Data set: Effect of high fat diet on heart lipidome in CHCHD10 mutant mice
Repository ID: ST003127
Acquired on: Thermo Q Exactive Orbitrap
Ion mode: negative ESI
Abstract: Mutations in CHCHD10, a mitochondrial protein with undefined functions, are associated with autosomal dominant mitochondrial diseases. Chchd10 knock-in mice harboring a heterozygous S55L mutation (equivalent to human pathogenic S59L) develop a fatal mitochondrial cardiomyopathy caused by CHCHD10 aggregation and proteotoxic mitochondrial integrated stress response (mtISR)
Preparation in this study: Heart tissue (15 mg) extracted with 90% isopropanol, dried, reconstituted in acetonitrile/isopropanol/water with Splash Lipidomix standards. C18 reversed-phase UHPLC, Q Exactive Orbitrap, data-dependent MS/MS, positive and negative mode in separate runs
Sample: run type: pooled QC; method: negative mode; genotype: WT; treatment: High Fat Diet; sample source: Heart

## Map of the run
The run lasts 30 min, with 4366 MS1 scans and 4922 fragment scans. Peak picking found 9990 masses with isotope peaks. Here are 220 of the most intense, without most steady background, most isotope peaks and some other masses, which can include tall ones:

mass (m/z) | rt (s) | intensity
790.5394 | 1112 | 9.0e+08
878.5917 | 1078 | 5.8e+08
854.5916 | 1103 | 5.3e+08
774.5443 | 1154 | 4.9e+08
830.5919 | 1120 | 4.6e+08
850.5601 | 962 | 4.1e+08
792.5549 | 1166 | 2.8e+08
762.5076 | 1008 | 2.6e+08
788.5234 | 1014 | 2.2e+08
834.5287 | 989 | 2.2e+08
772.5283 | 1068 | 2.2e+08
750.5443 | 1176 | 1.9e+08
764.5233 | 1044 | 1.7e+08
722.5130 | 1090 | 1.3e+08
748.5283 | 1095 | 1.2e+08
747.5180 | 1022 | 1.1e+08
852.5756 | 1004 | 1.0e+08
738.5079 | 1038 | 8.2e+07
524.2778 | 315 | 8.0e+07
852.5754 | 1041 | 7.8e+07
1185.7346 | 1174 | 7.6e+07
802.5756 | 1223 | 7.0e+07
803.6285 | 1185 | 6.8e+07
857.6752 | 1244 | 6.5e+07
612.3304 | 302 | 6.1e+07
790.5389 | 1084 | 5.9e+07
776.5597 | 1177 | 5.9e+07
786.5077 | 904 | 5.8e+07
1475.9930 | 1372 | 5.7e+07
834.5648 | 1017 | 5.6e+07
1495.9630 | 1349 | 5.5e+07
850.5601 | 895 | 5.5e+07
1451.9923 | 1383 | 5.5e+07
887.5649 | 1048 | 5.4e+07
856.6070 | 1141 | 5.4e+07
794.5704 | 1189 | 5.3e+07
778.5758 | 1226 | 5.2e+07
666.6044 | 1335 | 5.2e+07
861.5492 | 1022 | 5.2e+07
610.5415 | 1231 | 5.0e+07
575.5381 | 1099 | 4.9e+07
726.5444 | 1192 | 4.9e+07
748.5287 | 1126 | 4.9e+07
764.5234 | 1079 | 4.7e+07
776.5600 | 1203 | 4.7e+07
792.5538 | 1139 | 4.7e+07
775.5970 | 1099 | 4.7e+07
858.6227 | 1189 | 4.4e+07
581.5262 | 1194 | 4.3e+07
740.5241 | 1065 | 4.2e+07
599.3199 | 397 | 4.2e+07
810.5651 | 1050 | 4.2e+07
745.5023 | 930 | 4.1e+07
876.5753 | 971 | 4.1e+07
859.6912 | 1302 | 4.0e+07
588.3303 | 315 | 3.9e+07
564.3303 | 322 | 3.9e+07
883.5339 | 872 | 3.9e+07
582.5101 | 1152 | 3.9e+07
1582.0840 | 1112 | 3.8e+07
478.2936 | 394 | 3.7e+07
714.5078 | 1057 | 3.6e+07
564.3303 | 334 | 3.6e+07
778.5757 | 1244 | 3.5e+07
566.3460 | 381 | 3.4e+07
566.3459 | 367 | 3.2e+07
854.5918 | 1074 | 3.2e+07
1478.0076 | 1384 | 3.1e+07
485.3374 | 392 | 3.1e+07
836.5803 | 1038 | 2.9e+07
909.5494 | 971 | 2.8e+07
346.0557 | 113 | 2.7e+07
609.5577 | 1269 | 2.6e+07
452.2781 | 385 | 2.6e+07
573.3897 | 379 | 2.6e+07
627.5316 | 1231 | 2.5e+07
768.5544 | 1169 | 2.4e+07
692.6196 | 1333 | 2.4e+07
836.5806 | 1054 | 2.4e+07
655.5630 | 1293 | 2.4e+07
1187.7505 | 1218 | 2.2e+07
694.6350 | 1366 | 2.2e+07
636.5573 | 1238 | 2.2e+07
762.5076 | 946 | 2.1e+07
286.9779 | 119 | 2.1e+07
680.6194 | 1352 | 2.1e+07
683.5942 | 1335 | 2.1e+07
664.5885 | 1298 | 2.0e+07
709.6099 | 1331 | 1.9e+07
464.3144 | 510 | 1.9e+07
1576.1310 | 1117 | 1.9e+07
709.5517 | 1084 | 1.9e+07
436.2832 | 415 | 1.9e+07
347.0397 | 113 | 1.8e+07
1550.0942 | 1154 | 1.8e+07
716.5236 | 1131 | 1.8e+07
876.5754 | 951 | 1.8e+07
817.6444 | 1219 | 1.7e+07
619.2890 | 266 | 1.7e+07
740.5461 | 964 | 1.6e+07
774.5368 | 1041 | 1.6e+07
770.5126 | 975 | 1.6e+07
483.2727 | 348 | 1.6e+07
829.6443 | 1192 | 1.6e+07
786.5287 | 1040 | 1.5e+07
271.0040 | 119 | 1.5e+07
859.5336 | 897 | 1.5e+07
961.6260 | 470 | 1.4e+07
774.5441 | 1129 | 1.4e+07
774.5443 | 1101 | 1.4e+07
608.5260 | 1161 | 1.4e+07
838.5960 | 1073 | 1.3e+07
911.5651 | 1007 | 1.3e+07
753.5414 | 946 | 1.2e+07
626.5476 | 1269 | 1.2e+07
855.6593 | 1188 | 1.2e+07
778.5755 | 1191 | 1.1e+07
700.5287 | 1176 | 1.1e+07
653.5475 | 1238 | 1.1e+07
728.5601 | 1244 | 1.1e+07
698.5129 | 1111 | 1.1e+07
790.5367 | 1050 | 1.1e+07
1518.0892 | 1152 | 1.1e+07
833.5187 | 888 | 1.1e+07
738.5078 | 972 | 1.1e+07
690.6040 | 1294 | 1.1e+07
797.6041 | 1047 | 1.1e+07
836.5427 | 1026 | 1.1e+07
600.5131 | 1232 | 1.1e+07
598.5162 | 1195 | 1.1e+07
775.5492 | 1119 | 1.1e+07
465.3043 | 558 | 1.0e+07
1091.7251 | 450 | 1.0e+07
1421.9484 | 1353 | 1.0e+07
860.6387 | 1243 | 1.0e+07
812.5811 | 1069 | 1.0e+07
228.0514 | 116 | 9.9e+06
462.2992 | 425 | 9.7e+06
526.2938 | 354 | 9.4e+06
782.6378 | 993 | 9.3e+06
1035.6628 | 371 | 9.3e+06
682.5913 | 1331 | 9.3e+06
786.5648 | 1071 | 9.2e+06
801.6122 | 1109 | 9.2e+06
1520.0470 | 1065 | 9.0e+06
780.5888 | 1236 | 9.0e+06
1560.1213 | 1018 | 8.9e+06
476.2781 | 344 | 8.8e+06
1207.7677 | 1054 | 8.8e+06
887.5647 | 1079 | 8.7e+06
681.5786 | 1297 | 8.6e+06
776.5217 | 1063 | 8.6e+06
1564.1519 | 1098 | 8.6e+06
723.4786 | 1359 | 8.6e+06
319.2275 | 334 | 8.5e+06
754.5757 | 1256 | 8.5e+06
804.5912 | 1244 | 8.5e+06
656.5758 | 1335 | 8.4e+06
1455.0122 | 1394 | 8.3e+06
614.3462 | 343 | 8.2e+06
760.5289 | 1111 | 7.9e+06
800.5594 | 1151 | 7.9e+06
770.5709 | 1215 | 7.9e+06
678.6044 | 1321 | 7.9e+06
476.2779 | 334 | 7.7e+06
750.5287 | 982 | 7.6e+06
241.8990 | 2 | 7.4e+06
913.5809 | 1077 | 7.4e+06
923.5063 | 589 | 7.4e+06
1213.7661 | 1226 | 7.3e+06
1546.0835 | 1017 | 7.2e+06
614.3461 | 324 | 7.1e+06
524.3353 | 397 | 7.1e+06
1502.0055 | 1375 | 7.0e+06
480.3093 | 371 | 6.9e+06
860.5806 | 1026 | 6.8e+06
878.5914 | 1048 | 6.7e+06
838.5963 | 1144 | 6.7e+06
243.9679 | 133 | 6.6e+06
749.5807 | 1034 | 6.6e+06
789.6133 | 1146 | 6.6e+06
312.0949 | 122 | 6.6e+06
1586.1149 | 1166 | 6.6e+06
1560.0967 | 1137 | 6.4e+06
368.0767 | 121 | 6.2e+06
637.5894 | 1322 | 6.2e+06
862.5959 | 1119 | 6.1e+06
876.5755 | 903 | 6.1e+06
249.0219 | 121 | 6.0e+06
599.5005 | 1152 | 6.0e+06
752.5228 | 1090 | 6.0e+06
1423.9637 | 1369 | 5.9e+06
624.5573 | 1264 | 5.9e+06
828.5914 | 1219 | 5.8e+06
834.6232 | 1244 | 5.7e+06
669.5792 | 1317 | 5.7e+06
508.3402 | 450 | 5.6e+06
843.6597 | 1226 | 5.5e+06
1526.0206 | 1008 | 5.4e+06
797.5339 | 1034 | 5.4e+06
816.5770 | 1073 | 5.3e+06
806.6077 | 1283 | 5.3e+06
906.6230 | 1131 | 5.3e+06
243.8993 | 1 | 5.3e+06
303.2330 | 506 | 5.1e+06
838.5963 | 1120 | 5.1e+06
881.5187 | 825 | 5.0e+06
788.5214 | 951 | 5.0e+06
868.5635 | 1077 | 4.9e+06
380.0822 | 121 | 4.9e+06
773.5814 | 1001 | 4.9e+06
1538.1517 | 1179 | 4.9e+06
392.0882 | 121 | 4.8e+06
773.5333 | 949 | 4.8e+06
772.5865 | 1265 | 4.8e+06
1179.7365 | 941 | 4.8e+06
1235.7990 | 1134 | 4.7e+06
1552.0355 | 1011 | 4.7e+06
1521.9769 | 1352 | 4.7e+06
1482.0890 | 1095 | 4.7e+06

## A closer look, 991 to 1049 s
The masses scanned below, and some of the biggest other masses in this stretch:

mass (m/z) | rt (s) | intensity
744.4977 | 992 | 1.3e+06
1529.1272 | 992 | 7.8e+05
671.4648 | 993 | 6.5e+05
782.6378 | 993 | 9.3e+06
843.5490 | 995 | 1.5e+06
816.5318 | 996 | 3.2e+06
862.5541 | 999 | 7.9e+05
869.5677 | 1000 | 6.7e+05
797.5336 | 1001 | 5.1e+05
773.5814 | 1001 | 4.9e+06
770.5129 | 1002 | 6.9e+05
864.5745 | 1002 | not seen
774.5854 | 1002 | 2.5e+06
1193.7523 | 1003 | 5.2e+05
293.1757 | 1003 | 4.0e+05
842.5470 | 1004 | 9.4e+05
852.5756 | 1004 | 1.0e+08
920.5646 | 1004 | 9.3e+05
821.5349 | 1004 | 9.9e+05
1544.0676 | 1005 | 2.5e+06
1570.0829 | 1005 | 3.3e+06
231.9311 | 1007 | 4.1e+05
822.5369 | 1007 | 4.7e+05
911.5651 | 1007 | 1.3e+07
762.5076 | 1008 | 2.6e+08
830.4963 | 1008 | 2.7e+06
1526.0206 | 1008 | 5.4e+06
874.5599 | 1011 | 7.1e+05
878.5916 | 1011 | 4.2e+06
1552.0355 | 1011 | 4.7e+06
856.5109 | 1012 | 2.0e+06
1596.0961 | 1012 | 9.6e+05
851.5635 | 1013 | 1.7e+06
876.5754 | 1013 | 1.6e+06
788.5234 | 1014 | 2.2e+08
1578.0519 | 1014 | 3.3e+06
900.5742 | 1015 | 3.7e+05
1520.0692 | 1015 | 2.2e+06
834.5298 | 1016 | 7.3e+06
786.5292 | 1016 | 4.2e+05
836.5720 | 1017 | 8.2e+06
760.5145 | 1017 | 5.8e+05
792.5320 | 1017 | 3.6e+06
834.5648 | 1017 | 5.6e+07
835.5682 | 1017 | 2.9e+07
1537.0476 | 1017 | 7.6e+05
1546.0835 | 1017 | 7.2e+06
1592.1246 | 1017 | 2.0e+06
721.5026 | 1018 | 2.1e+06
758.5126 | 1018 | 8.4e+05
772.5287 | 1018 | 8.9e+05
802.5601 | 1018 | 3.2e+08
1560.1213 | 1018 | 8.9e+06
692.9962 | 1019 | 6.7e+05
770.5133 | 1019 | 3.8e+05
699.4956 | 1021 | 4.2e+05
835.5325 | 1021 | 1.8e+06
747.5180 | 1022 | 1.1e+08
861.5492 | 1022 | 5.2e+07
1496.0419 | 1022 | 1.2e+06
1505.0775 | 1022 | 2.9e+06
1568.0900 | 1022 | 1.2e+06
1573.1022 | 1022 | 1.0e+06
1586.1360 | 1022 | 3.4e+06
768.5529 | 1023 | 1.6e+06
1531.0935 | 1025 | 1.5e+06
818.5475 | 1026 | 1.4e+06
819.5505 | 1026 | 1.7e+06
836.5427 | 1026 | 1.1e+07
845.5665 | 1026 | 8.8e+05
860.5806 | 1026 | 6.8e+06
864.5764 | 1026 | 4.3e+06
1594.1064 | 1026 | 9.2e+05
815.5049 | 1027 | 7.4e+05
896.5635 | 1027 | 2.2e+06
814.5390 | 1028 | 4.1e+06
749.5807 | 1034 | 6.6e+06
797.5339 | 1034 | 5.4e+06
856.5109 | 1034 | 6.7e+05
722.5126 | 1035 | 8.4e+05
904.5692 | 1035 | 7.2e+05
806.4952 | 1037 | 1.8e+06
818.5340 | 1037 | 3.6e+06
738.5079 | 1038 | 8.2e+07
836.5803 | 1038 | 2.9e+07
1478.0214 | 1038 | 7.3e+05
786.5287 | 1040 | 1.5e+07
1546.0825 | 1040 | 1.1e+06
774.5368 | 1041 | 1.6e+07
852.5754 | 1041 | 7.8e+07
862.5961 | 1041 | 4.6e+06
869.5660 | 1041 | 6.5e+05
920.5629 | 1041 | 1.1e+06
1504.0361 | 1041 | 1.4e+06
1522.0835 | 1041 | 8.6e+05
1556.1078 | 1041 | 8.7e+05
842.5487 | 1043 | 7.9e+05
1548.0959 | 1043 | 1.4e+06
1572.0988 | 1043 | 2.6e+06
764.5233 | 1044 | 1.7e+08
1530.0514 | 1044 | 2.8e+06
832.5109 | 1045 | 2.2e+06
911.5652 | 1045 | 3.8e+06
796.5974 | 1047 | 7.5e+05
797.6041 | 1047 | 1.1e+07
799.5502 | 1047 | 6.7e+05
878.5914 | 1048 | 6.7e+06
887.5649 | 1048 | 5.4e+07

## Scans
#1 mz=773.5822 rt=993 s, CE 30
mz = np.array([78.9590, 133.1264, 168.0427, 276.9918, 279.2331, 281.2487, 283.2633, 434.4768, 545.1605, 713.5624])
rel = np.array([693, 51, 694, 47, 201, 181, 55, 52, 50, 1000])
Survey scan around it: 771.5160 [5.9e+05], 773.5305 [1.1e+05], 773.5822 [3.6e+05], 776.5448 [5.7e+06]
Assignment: Fragments are those of a sphingomyelin. Mass fits SM 36:2;O2, C41H81N2O6P, as [M+HCOO]-. Sum composition; the individual chains are not resolved.
Peak formulas, by exact mass: 78.9590 = O3P-; 168.0427 = C4H11NO4P-; 279.2331 = C18H31O2-; 281.2487 = C18H33O2-; 283.2633 = C18H35O2-

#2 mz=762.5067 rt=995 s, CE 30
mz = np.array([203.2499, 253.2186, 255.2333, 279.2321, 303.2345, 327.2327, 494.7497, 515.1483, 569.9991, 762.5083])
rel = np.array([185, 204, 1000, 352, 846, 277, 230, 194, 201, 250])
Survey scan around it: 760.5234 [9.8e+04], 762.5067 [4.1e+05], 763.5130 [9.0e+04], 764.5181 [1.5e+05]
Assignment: Composition C43H73NO8P-; not identified further. A better scan would help confirm this.

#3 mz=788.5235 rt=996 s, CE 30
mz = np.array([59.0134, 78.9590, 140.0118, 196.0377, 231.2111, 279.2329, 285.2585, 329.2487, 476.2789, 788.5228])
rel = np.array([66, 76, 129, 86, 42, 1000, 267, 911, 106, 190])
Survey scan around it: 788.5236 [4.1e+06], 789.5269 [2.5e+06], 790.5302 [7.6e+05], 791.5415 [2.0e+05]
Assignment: The fragments point to phosphatidylethanolamine: PE 18:2_22:5, C45H76NO8P, [M-H]-.
Peak formulas, by exact mass: 59.0134 = C2H3O2-; 78.9590 = O3P-; 140.0118 = C2H7NO4P-; 196.0377 = C5H11NO5P-; 231.2111 = C17H27-; 279.2329 = C18H31O2-; 285.2585 = C21H33-; 329.2487 = C22H33O2-; 476.2789 = C23H43NO7P-; 788.5228 = precursor

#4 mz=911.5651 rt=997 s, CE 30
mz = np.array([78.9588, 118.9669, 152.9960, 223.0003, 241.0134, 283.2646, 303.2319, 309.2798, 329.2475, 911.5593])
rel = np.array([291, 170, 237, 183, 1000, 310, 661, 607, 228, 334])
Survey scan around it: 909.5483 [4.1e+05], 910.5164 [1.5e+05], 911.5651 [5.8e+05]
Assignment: Composition C49H84O13P-; not identified further.
Peak formulas, by exact mass: 78.9588 = O3P-; 152.9960 = C3H6O5P-; 223.0003 = C6H8O7P-; 283.2646 = C18H35O2-; 303.2319 = C20H31O2-; 309.2798 = C20H37O2-; 911.5593 = precursor

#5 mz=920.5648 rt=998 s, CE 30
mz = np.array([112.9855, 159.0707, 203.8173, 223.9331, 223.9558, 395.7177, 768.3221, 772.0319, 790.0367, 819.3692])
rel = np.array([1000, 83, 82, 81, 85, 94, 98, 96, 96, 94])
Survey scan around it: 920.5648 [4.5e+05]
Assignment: Ion formula probably C48H84NNaO12P-. Another ion of the same compound would help confirm this.
Peak formulas, by exact mass: 112.9855 = C2H2NaO4-

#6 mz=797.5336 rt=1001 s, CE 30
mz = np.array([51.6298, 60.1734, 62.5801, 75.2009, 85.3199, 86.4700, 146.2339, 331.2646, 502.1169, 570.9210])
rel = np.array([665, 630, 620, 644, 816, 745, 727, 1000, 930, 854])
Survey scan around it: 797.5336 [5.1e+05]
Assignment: Ion formula probably C44H78O10P-.

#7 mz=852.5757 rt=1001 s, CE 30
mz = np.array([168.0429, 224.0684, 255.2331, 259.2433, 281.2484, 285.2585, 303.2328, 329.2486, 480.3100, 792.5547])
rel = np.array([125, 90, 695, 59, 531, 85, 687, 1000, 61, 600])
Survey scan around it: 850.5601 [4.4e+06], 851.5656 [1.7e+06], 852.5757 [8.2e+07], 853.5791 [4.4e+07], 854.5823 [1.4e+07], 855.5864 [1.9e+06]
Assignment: PC 38:5, C46H82NO8P, [M+HCOO]-; phosphatidylcholine by its class-specific fragments. Sum composition; the individual chains are not resolved.
Peak formulas, by exact mass: 168.0429 = C4H11NO4P-; 224.0684 = C7H15NO5P-; 255.2331 = C16H31O2-; 259.2433 = C19H31-; 281.2484 = C18H33O2-; 285.2585 = C21H33-; 303.2328 = C20H31O2-; 329.2486 = C22H33O2-; 480.3100 = C23H47NO7P-; 792.5547 = C45H79NO8P-

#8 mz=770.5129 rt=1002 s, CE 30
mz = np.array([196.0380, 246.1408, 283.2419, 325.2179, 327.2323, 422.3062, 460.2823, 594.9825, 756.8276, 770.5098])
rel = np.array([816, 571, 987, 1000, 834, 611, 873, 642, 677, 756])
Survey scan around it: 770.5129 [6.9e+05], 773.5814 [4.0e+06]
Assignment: Likely formula C45H74NO7P ([M-H]-, ion C45H73NO7P-). Class: Glycerophospholipids.
Peak formulas, by exact mass: 196.0380 = C5H11NO5P-; 325.2179 = C22H29O2-; 327.2323 = C22H31O2-; 422.3062 = C28H40NO2-; 460.2823 = C23H43NO6P-; 770.5098 = precursor

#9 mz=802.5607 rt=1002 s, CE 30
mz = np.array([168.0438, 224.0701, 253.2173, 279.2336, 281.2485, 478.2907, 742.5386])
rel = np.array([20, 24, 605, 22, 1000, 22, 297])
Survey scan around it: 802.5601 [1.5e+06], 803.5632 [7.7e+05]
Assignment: phosphatidylcholine; PC 16:1_18:1; C42H80NO8P; [M+HCOO]-. Chain lengths come from the fragments; sn-positions and double-bond positions are open.
Peak formulas, by exact mass: 253.2173 = C16H29O2-; 281.2485 = C18H33O2-; 742.5386 = C41H77NO8P-

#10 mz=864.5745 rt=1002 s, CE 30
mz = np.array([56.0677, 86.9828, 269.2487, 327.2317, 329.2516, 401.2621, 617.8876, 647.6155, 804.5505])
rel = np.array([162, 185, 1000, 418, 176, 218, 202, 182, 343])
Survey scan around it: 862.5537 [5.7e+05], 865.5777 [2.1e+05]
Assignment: Lipid: PC 17:0_22:6 (C47H82NO8P, [M+HCOO]-). Chain lengths come from the fragments; sn-positions and double-bond positions are open.
Peak formulas, by exact mass: 269.2487 = C17H33O2-

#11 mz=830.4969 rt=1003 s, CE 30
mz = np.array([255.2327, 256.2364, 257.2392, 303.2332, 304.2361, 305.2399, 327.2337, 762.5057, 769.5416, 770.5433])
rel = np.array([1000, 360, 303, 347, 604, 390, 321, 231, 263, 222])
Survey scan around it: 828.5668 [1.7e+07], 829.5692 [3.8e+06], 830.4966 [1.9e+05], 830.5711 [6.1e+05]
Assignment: Comes out with scan 2, and the two masses fit one molecule, C43H74NO8P, as [M-H]- there and [M-H+HCOONa]- here. Probably PE 38:6, C43H74NO8P, as [M-H+HCOONa]-. Another ion of the same compound would help confirm this. The spectrum may be mixed.
Peak formulas, by exact mass: 255.2327 = C16H31O2-; 303.2332 = C20H31O2-; 327.2337 = C22H31O2-

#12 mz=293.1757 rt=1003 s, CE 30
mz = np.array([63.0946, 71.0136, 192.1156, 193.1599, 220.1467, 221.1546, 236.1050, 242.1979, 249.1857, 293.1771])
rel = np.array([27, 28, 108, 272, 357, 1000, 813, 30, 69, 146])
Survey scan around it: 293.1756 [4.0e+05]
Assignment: [M-H]- of C17H26O4; probably CC(C)(C)C1=CC(O)(CCC(=O)O)C=C(C(C)(C)C)C1=O or a near isomer.
Peak formulas, by exact mass: 192.1156 = C12H16O2-•; 193.1599 = C13H21O-; 220.1467 = C14H20O2-•; 221.1546 = C14H21O2-; 236.1050 = C13H16O4-•; 249.1857 = C16H25O2-; 293.1771 = precursor
Structure candidates for C17H26O4 [M-H]-, most likely first: CC(C)(C)C1=CC(O)(CCC(=O)O)C=C(C(C)(C)C)C1=O, p=0.44; other, p=0.56

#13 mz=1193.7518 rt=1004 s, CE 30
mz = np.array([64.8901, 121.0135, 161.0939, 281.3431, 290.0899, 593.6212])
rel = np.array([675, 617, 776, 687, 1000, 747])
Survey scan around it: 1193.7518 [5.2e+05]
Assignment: Ion formula probably C60H109N2O21-.
Peak formulas, by exact mass: 121.0135 = C3H5O5-; 161.0939 = C6H13N2O3-; 290.0899 = C14H14N2O5-•
Structure candidates for C60H110N2O21 [M-H]-, most likely first: GM3 d18:1/19:0, CCCCCCCCCCCCCC=CC(O)C(COC1OC(CO)C(OC2OC(CO)C(O)C(OC3(C(=O)O)CC(O)C(NC(C)=O)C(C(O)C(O)CO)O3)C2O)C(O)C1O)NC(=O)CCCCCCCCCCCCCCCCCC, p=0.22; GM3 d20:1/17:0, CCCCCCCCCCCCCCCC=CC(O)C(COC1OC(CO)C(OC2OC(CO)C(O)C(OC3(C(=O)O)CC(O)C(NC(C)=O)C(C(O)C(O)CO)O3)C2O)C(O)C1O)NC(=O)CCCCCCCCCCCCCCCC, p=0.11; other, p=0.67

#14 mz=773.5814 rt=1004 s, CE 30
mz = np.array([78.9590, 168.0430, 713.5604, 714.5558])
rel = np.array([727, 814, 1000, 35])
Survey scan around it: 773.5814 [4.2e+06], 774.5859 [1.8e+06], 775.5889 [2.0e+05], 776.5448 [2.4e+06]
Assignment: [M+HCOO]- of SM 36:2;O2, C41H81N2O6P (rule-based lipid annotation).
Peak formulas, by exact mass: 78.9590 = O3P-; 168.0430 = C4H11NO4P-; 713.5604 = C40H78N2O6P-

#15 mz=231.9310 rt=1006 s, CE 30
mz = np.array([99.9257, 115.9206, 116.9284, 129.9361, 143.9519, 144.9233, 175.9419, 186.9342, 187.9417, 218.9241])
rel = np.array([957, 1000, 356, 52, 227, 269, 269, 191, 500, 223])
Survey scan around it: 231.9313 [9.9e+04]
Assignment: Reads as inorganic or metal-containing ion.

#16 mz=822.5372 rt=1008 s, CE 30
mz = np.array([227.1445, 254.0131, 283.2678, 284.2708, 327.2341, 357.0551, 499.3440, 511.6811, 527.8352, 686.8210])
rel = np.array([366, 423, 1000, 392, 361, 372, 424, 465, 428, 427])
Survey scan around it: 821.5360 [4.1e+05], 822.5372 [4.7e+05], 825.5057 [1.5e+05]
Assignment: Ion formula probably C46H78O10P-. What was isolated is the M+1 isotope of that ion.

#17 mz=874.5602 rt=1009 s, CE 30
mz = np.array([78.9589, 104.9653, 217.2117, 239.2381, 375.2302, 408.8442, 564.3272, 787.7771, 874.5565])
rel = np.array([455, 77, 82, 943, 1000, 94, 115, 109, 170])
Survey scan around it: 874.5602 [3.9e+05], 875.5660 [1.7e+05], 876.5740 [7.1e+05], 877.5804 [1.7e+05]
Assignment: Ion formula probably C47H82NNaO10P-. Another ion of the same compound would help confirm this.
Peak formulas, by exact mass: 78.9589 = O3P-; 239.2381 = C16H31O-; 564.3272 = C25H52NNaO9P-; 874.5565 = precursor

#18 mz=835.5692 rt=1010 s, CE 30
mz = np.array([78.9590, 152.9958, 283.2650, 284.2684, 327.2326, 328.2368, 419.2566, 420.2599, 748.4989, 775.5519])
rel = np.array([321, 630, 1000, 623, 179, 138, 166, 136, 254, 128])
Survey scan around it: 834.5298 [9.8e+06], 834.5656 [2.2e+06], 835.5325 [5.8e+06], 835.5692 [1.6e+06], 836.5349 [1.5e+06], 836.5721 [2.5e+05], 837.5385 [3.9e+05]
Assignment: Composition C47H81NO9P-; not identified further. Class: Glycerophospholipids. What was isolated is the M+1 isotope of that ion. The spectrum may be mixed.

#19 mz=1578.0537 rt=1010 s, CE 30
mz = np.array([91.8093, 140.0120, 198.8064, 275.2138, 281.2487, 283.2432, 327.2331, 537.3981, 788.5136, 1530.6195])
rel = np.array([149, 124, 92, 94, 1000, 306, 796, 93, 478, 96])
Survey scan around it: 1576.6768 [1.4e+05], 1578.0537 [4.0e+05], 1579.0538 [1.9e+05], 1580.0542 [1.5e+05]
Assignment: This mass peaks at the same time as that of scan 3, and together they fit one molecule, C45H76NO8P, as [M-H]- there and [2M-H]- here. Lipid PE 40:7 (C45H76NO8P, [2M-H]-); chains and positions are not fixed. Another ion of the same compound would help confirm this.
Peak formulas, by exact mass: 140.0120 = C2H7NO4P-; 281.2487 = C18H33O2-

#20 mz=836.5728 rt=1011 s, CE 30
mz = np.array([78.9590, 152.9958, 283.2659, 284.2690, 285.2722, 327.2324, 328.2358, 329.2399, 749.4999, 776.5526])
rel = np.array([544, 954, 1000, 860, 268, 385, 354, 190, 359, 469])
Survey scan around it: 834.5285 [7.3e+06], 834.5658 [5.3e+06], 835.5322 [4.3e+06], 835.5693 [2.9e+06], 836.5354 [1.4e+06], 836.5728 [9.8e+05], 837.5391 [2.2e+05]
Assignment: Ion formula probably C47H81NO9P-. What was isolated is the M+2 isotope of that ion. The spectrum may be mixed.

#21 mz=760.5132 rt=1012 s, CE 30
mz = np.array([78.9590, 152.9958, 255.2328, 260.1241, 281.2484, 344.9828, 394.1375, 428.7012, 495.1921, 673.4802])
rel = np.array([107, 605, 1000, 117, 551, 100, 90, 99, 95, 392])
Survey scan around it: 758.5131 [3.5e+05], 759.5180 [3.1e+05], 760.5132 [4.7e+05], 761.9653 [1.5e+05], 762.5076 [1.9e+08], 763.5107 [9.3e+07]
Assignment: Fragments are those of a phosphatidylserine. Mass fits PS 16:0_18:1, C40H76NO10P, as [M-H]-.
Peak formulas, by exact mass: 78.9590 = O3P-; 152.9958 = C3H6O5P-; 255.2328 = C16H31O2-; 281.2484 = C18H33O2-; 673.4802 = C37H70O8P-

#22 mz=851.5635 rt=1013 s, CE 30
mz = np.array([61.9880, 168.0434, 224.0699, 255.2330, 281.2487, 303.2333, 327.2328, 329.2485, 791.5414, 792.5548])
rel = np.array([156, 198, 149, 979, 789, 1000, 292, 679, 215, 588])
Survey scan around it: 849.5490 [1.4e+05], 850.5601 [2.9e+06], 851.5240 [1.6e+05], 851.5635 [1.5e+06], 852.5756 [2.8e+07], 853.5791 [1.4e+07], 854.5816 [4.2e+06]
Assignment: Composition C47H81NO10P-; not identified further. What was isolated is the M+1 isotope of that ion.

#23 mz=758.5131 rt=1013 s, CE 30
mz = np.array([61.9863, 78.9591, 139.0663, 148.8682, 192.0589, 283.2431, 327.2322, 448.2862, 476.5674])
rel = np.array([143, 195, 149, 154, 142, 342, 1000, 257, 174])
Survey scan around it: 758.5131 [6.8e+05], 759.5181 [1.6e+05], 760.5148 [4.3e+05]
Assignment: Composition C44H73NO7P-; not identified further.
Peak formulas, by exact mass: 78.9591 = O3P-; 283.2431 = C21H31-; 327.2322 = C22H31O2-; 448.2862 = C29H38NO3-

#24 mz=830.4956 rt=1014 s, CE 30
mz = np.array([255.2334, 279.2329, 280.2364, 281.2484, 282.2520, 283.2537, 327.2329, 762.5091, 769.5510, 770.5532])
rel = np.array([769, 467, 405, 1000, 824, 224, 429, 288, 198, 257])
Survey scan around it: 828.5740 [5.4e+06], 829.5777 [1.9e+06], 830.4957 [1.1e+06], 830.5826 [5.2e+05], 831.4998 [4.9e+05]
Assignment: This mass peaks at the same time as that of scan 2, and together they fit one molecule, C43H74NO8P, as [M-H]- there and [M-H+HCOONa]- here. Lipid PE 38:6 (C43H74NO8P, [M-H+HCOONa]-); chains and positions are not fixed. Another ion of the same compound would help confirm this.
Peak formulas, by exact mass: 255.2334 = C16H31O2-; 279.2329 = C18H31O2-; 281.2484 = C18H33O2-; 327.2329 = C22H31O2-; 762.5091 = C43H73NO8P-

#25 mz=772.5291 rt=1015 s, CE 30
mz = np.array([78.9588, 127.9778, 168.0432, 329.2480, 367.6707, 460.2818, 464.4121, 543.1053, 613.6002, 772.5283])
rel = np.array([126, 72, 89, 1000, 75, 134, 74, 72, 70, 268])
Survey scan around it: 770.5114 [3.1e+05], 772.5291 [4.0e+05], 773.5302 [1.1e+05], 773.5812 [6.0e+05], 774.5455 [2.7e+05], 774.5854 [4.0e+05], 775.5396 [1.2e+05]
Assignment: Likely formula C45H76NO7P ([M-H]-, ion C45H75NO7P-).
Peak formulas, by exact mass: 78.9588 = O3P-; 168.0432 = C4H11NO4P-; 329.2480 = C22H33O2-; 464.4121 = C29H54NO3-; 772.5283 = precursor

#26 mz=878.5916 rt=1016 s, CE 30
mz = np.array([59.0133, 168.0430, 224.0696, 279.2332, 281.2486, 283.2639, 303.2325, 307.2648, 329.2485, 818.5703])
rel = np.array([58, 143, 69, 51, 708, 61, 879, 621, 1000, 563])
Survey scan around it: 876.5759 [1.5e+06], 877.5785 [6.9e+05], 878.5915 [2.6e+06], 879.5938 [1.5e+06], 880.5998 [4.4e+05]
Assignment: Fragments are those of a phosphatidylcholine. Mass fits PC 40:6, C48H84NO8P, as [M+HCOO]-.
Peak formulas, by exact mass: 59.0133 = C2H3O2-; 168.0430 = C4H11NO4P-; 224.0696 = C7H15NO5P-; 279.2332 = C18H31O2-; 281.2486 = C18H33O2-; 283.2639 = C18H35O2-; 303.2325 = C20H31O2-; 307.2648 = C20H35O2-; 329.2485 = C22H33O2-; 818.5703 = C47H81NO8P-

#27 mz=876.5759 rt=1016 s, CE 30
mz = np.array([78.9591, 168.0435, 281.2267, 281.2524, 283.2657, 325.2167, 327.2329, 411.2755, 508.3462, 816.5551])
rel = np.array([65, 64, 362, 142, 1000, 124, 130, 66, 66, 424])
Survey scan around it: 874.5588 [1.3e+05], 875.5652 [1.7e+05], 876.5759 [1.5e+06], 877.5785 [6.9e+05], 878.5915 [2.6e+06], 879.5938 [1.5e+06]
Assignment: Composition C49H83NO10P-; not identified further.

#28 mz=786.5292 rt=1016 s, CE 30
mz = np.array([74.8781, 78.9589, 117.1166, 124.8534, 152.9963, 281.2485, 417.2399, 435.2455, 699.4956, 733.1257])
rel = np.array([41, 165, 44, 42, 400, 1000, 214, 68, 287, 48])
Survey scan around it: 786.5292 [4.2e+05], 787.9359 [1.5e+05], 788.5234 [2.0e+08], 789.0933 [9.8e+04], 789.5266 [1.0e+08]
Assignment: PS 18:1_18:1, C42H78NO10P, [M-H]-; phosphatidylserine by its class-specific fragments. Double-bond positions are not determined.
Peak formulas, by exact mass: 78.9589 = O3P-; 152.9963 = C3H6O5P-; 281.2485 = C18H33O2-; 417.2399 = C21H38O6P-; 699.4956 = C39H72O8P-

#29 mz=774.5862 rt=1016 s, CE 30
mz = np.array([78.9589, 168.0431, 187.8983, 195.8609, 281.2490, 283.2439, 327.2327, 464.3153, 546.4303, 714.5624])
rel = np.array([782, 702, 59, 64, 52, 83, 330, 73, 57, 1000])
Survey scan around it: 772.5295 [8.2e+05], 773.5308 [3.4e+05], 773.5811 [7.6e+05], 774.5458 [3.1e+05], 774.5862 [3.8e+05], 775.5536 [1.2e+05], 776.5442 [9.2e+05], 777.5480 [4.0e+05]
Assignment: Composition C42H82N2O8P-; not identified further. What was isolated is the M+1 isotope of that ion.

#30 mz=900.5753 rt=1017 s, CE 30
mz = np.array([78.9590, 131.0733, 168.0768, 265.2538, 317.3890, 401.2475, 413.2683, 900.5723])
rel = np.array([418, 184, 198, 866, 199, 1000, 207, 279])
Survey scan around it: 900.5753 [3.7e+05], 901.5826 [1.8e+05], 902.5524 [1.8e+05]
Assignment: Comes out with scan 26, and the two masses fit one molecule, C48H84NO8P, as [M+HCOO]- there and [M-H+HCOONa]- here. That would make the ion C49H84NNaO10P-.
Peak formulas, by exact mass: 78.9590 = O3P-; 131.0733 = C9H9N-•; 265.2538 = C18H33O-; 401.2475 = C28H33O2-; 900.5723 = precursor

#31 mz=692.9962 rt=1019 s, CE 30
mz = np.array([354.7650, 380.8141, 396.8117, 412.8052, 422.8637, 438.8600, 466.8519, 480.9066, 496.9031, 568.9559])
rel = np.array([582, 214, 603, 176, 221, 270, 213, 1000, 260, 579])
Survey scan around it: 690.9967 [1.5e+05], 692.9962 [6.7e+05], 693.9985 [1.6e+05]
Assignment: Reads as inorganic or metal-containing ion.

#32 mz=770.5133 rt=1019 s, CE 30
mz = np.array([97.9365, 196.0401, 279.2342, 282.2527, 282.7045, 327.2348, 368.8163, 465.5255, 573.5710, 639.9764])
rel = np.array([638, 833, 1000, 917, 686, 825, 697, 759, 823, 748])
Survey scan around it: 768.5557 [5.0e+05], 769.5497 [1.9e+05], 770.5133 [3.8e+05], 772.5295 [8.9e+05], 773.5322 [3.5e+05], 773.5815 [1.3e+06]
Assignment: Ion formula probably C45H73NO7P-. Another ion of the same compound would help confirm this. Some main peaks are unassigned, so the spectrum may be mixed.

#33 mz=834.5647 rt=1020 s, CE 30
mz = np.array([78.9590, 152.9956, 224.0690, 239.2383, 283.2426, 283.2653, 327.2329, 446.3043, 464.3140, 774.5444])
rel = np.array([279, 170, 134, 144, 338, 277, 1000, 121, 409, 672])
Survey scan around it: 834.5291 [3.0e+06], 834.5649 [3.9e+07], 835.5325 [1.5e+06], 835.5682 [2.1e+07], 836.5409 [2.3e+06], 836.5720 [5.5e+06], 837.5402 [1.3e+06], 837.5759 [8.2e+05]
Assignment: Probably PC O-38:7, C46H80NO7P, as [M+HCOO]-.
Peak formulas, by exact mass: 78.9590 = O3P-; 152.9956 = C3H6O5P-; 224.0690 = C7H15NO5P-; 239.2383 = C16H31O-; 283.2426 = C21H31-; 327.2329 = C22H31O2-; 446.3043 = C23H45NO5P-; 464.3140 = C23H47NO6P-; 774.5444 = C45H77NO7P-

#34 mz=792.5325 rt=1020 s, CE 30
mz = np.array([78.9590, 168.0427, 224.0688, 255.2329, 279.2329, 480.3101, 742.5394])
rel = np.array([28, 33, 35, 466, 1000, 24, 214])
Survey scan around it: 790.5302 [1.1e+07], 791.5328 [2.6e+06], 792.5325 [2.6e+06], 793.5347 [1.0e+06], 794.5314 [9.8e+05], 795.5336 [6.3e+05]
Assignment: This mass peaks at the same time as that of scan 9, and the two masses fit one molecule, C42H80NO8P, as [M+HCOO]- there and [M+Cl]- here. That would make the ion C42H80ClNO8P-.
Peak formulas, by exact mass: 255.2329 = C16H31O2-; 279.2329 = C18H31O2-

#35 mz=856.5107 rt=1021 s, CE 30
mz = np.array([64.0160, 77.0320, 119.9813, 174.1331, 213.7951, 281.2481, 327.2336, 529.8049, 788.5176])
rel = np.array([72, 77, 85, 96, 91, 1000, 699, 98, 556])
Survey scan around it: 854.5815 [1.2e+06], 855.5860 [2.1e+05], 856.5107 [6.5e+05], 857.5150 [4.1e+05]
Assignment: This mass peaks at the same time as that of scan 3, and together they fit one molecule, C45H76NO8P, as [M-H]- there and [M-H+HCOONa]- here. Probably PE 40:7, C45H76NO8P, as [M-H+HCOONa]-. Another ion of the same compound would help confirm this.
Peak formulas, by exact mass: 64.0160 = C2H3NNa-; 281.2481 = C18H33O2-; 327.2336 = C22H31O2-

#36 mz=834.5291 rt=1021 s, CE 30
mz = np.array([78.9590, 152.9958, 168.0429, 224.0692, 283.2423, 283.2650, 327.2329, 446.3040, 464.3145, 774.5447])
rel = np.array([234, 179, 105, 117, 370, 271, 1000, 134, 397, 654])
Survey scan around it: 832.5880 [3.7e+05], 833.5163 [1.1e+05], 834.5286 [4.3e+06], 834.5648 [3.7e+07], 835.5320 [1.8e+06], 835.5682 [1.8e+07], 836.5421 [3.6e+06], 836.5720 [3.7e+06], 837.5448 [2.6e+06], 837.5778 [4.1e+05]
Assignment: Composition C46H77NO10P-; not identified further. Class: Glycerophospholipids.
Peak formulas, by exact mass: 78.9590 = O3P-; 152.9958 = C3H6O5P-; 168.0429 = C4H11NO4P-; 224.0692 = C7H15NO5P-; 283.2423 = C21H31-; 283.2650 = C18H35O2-; 327.2329 = C22H31O2-; 446.3040 = C23H45NO5P-; 464.3145 = C23H47NO6P-

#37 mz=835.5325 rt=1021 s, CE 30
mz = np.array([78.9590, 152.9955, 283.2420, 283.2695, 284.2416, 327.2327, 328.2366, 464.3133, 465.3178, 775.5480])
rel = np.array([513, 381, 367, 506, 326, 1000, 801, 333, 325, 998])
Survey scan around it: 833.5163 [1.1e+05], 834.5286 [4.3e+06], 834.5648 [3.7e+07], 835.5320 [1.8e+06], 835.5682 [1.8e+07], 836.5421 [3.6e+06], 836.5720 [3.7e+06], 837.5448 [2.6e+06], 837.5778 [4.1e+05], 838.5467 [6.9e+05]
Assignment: Composition C46H77NO10P-; not identified further. What was isolated is the M+1 isotope of that ion. The spectrum may be mixed.

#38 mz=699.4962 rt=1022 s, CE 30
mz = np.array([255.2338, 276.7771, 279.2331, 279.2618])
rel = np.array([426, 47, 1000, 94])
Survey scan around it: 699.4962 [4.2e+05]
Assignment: Likely formula C39H73O8P ([M-H]-, ion C39H72O8P-). Class: Glycerophospholipids.
Peak formulas, by exact mass: 255.2338 = C16H31O2-; 279.2331 = C18H31O2-

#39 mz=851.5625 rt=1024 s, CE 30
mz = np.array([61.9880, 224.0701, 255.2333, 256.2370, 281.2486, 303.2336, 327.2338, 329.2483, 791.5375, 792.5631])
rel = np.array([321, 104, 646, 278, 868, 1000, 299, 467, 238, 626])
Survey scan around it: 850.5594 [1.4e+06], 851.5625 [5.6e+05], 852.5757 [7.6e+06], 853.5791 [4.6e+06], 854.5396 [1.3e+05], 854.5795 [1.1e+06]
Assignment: Composition C47H81NO10P-; not identified further. Class: Glycerophospholipids. What was isolated is the M+1 isotope of that ion.

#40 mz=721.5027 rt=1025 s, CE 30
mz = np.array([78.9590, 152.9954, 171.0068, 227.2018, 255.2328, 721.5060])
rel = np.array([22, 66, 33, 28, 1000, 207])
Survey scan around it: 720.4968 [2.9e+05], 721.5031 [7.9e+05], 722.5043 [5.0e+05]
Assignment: The fragments point to phosphatidylglycerol (or its isomer BMP): PG 16:0_16:0, C38H75O10P, [M-H]-. Branching and the place of the chain on the backbone are not determined.
Peak formulas, by exact mass: 152.9954 = C3H6O5P-; 255.2328 = C16H31O2-; 721.5060 = precursor

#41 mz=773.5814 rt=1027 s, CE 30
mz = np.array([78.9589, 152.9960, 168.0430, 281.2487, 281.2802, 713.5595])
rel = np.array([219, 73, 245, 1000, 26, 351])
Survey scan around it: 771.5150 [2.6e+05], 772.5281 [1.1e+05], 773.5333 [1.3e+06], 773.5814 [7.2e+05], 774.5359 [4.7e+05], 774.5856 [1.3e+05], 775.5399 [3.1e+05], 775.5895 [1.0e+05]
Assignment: Likely formula C41H81N2O6P ([M+HCOO]-, ion C42H82N2O8P-).
Peak formulas, by exact mass: 78.9589 = O3P-; 152.9960 = C3H6O5P-; 168.0430 = C4H11NO4P-; 281.2487 = C18H33O2-; 713.5595 = C40H78N2O6P-

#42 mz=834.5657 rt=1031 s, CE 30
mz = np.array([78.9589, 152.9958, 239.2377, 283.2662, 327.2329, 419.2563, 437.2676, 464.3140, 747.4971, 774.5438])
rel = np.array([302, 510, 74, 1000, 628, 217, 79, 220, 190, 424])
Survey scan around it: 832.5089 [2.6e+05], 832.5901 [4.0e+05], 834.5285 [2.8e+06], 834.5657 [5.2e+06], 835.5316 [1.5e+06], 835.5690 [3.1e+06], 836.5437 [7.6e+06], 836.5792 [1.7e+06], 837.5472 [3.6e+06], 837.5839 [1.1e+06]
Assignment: Composition C47H81NO9P-; not identified further.
Peak formulas, by exact mass: 78.9589 = O3P-; 152.9958 = C3H6O5P-; 239.2377 = C16H31O-; 327.2329 = C22H31O2-; 419.2563 = C21H40O6P-; 437.2676 = C21H42O7P-; 464.3140 = C23H47NO6P-; 747.4971 = C43H72O8P-; 774.5438 = C45H77NO7P-

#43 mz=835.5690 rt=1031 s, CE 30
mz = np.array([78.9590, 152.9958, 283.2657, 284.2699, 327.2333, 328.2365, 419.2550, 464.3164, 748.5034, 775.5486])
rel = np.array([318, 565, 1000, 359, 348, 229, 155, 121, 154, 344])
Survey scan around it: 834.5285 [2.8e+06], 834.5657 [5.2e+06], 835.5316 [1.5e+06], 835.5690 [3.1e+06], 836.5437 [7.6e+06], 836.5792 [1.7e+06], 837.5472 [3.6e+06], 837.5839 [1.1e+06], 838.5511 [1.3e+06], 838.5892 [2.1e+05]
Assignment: Composition C47H81NO9P-; not identified further. What was isolated is the M+1 isotope of that ion.

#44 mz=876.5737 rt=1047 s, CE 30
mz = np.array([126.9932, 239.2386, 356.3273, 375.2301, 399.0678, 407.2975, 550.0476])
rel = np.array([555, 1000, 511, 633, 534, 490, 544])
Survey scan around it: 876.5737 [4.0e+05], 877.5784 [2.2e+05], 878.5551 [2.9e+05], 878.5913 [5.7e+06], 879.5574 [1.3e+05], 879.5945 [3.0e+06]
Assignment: Ion formula probably C47H84NNaO10P-. Another ion of the same compound would help confirm this.
Peak formulas, by exact mass: 239.2386 = C16H31O-

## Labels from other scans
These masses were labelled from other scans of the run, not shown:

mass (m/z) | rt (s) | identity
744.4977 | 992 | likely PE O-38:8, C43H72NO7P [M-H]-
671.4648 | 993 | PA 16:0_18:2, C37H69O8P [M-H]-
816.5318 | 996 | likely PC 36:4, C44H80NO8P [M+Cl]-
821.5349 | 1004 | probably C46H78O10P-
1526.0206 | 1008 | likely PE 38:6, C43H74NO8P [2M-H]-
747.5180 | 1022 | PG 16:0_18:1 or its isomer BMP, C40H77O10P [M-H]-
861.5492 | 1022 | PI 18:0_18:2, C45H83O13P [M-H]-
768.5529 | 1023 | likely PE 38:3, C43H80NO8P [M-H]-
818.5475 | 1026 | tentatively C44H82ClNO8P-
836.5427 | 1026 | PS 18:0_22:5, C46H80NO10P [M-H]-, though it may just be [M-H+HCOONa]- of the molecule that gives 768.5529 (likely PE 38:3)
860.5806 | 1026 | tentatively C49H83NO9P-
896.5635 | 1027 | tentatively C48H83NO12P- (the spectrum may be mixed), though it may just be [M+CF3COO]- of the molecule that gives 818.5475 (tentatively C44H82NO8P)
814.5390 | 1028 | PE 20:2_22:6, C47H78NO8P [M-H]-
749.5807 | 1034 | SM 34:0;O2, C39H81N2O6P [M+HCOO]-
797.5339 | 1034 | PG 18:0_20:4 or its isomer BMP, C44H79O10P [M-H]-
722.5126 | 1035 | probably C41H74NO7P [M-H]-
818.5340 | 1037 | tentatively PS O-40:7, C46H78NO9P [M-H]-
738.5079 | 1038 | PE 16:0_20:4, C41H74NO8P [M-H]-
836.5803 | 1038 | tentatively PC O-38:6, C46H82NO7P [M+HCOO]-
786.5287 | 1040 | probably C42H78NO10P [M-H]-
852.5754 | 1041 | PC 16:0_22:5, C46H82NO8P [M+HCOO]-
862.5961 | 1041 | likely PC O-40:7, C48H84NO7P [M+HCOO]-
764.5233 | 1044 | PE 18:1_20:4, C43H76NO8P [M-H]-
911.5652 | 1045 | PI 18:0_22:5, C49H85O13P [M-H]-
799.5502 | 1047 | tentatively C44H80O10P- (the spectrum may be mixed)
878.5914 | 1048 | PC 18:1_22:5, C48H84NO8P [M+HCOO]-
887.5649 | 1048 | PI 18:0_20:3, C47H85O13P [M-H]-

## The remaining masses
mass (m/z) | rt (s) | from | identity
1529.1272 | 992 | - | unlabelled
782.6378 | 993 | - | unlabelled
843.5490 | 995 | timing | probably [M+NO3]- of the molecule that gives 816.5318 (likely PC 36:4)
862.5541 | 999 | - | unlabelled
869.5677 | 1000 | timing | probably [M+NO3]- of the molecule that gives 852.5756 (PC 38:5)
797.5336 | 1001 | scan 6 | tentatively C44H78O10P-
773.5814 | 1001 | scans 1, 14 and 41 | SM 36:2;O2, C41H81N2O6P [M+HCOO]-
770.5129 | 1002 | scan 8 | probably C45H74NO7P [M-H]-
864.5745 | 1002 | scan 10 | PC 17:0_22:6, C47H82NO8P [M+HCOO]- (not in the survey scan, so doubtful)
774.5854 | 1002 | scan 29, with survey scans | probably an isotope peak of 773.5814
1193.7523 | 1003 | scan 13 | tentatively C60H109N2O21-
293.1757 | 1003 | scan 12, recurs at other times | likely CC(C)(C)C1=CC(O)(CCC(=O)O)C=C(C(C)(C)C)C1=O or an isomer, C17H26O4 [M-H]-, usually a lab contaminant (perhaps background, or a peak's tail)
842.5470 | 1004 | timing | probably [M+Cl]- of the molecule that gives 852.5756 (PC 38:5)
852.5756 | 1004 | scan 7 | PC 38:5, C46H82NO8P [M+HCOO]-
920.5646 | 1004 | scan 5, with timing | probably [M+HCOO+HCOONa]- of the molecule that gives 852.5756 (PC 38:5)
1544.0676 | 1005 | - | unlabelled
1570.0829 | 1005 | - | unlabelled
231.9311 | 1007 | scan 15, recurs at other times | probably an inorganic or metal-containing ion (perhaps background, or a peak's tail)
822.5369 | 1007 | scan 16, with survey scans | probably an isotope peak of 821.5349
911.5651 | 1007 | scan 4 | C49H84O13P-
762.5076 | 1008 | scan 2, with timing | probably [M-H]- of the molecule that gives 830.4963 (likely PE 38:6)
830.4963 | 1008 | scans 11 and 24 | likely PE 38:6, C43H74NO8P [M-H+HCOONa]- (the spectrum may be mixed)
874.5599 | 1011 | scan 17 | tentatively C47H82NNaO10P-
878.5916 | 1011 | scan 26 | PC 40:6, C48H84NO8P [M+HCOO]-
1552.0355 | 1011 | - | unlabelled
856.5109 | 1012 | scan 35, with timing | probably [M-H+HCOONa]- of the molecule that gives 788.5234 (PE 18:2_22:5)
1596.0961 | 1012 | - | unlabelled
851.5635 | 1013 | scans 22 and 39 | perhaps an isotope peak of C47H81NO10P-
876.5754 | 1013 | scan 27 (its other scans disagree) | probably C49H83NO10P-
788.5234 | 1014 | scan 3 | PE 18:2_22:5, C45H76NO8P [M-H]-
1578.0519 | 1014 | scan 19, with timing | probably [2M-H]- of the molecule that gives 788.5234 (PE 18:2_22:5)
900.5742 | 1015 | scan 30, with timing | probably [M-H+HCOONa]- of the molecule that gives 878.5916 (PC 40:6)
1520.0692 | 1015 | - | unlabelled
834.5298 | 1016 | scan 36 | C46H77NO10P-
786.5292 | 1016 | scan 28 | PS 18:1_18:1, C42H78NO10P [M-H]-
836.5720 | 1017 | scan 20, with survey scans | probably an isotope peak of 834.5648
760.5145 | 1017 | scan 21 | PS 16:0_18:1, C40H76NO10P [M-H]-
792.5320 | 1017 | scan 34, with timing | probably [M+Cl]- of the molecule that gives 802.5601 (PC 16:1_18:1)
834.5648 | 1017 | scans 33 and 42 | likely PC O-38:7, C46H80NO7P [M+HCOO]-
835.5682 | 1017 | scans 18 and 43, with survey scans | probably an isotope peak of 834.5648
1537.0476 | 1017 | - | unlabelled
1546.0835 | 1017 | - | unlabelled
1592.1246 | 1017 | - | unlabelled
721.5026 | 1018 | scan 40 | PG 16:0_16:0 or its isomer BMP, C38H75O10P [M-H]-
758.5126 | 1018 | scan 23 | C44H73NO7P-
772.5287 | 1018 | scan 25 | probably C45H76NO7P [M-H]-
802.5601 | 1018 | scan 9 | PC 16:1_18:1, C42H80NO8P [M+HCOO]-
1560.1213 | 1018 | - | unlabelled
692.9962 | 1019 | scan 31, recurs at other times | probably an inorganic or metal-containing ion (perhaps background, or a peak's tail)
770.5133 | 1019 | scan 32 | tentatively C45H73NO7P- (the spectrum may be mixed)
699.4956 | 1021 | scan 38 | probably C39H73O8P [M-H]-
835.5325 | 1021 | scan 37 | perhaps an isotope peak of C46H77NO10P-
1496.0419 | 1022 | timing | probably [2M-H]- of the molecule that gives 747.5180 (PG 16:0_18:1 or its isomer BMP)
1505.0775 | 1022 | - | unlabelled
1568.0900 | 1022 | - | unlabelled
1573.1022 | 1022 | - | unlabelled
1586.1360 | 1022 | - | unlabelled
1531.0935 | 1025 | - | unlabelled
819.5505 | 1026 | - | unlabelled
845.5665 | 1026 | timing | probably [M+NO3]- of the molecule that gives 818.5475 (tentatively C44H82NO8P)
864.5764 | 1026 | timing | probably [M-H+CH3COONa]- of the molecule that gives 818.5475 (tentatively C44H82NO8P)
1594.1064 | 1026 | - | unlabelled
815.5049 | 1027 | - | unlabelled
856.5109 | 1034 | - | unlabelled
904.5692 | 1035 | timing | probably [M+HCOO+HCOONa]- of the molecule that gives 836.5803 (tentatively PC O-38:6)
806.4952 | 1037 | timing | probably [M-H+HCOONa]- of the molecule that gives 738.5079 (PE 16:0_20:4)
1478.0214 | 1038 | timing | probably [2M-H]- of the molecule that gives 738.5079 (PE 16:0_20:4)
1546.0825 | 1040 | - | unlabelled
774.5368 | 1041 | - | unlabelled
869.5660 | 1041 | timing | probably [M+NO3]- of the molecule that gives 852.5754 (PC 16:0_22:5)
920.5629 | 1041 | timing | probably [M+HCOO+HCOONa]- of the molecule that gives 852.5754 (PC 16:0_22:5)
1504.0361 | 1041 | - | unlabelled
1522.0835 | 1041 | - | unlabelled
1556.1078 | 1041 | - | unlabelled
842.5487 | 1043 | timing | probably [M+Cl]- of the molecule that gives 852.5754 (PC 16:0_22:5)
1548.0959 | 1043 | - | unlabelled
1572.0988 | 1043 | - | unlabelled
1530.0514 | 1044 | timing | probably [2M-H]- of the molecule that gives 764.5233 (PE 18:1_20:4)
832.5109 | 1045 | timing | probably [M-H+HCOONa]- of the molecule that gives 764.5233 (PE 18:1_20:4)
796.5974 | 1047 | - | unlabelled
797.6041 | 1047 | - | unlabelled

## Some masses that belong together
- At 996 s, 2 masses probably come from one molecule, likely PC 36:4 (C44H80NO8P): 816.5318 [M+Cl]- and 843.5490 [M+NO3]-.
- At 1004 s, 4 masses probably come from one molecule, PC 38:5 (C46H82NO8P): 852.5756 [M+HCOO]-, 842.5470 [M+Cl]-, 869.5677 [M+NO3]- and 920.5646 [M+HCOO+HCOONa]-.
- At 1008 s, 2 masses probably come from one molecule, likely PE 38:6 (C43H74NO8P): 830.4963 [M-H+HCOONa]- and 762.5076 [M-H]-.
- At 1011 s, 2 masses probably come from one molecule, PC 40:6 (C48H84NO8P): 878.5916 [M+HCOO]- and 900.5742 [M-H+HCOONa]-.
- At 1014 s, 3 masses probably come from one molecule, PE 18:2_22:5 (C45H76NO8P): 788.5234 [M-H]-, 856.5109 [M-H+HCOONa]- and 1578.0519 [2M-H]-.
- At 1018 s, 2 masses probably come from one molecule, PC 16:1_18:1 (C42H80NO8P): 802.5601 [M+HCOO]- and 792.5320 [M+Cl]-.
- At 1022 s, 2 masses probably come from one molecule, PG 16:0_18:1 or its isomer BMP (C40H77O10P): 747.5180 [M-H]- and 1496.0419 [2M-H]-.
- At 1026 s, 3 masses probably come from one molecule, C44H82NO8P: 818.5475 [M+Cl]-, 845.5665 [M+NO3]- and 864.5764 [M-H+CH3COONa]-.
- At 1038 s, 3 masses probably come from one molecule, PE 16:0_20:4 (C41H74NO8P): 738.5079 [M-H]-, 806.4952 [M-H+HCOONa]- and 1478.0214 [2M-H]-.
- At 1038 s, 2 masses probably come from one molecule, tentatively PC O-38:6 (C46H82NO7P): 836.5803 [M+HCOO]- and 904.5692 [M+HCOO+HCOONa]-.
- At 1041 s, 4 masses probably come from one molecule, PC 16:0_22:5 (C46H82NO8P): 852.5754 [M+HCOO]-, 842.5487 [M+Cl]-, 869.5660 [M+NO3]- and 920.5629 [M+HCOO+HCOONa]-.
- At 1044 s, 3 masses probably come from one molecule, PE 18:1_20:4 (C43H76NO8P): 764.5233 [M-H]-, 832.5109 [M-H+HCOONa]- and 1530.0514 [2M-H]-.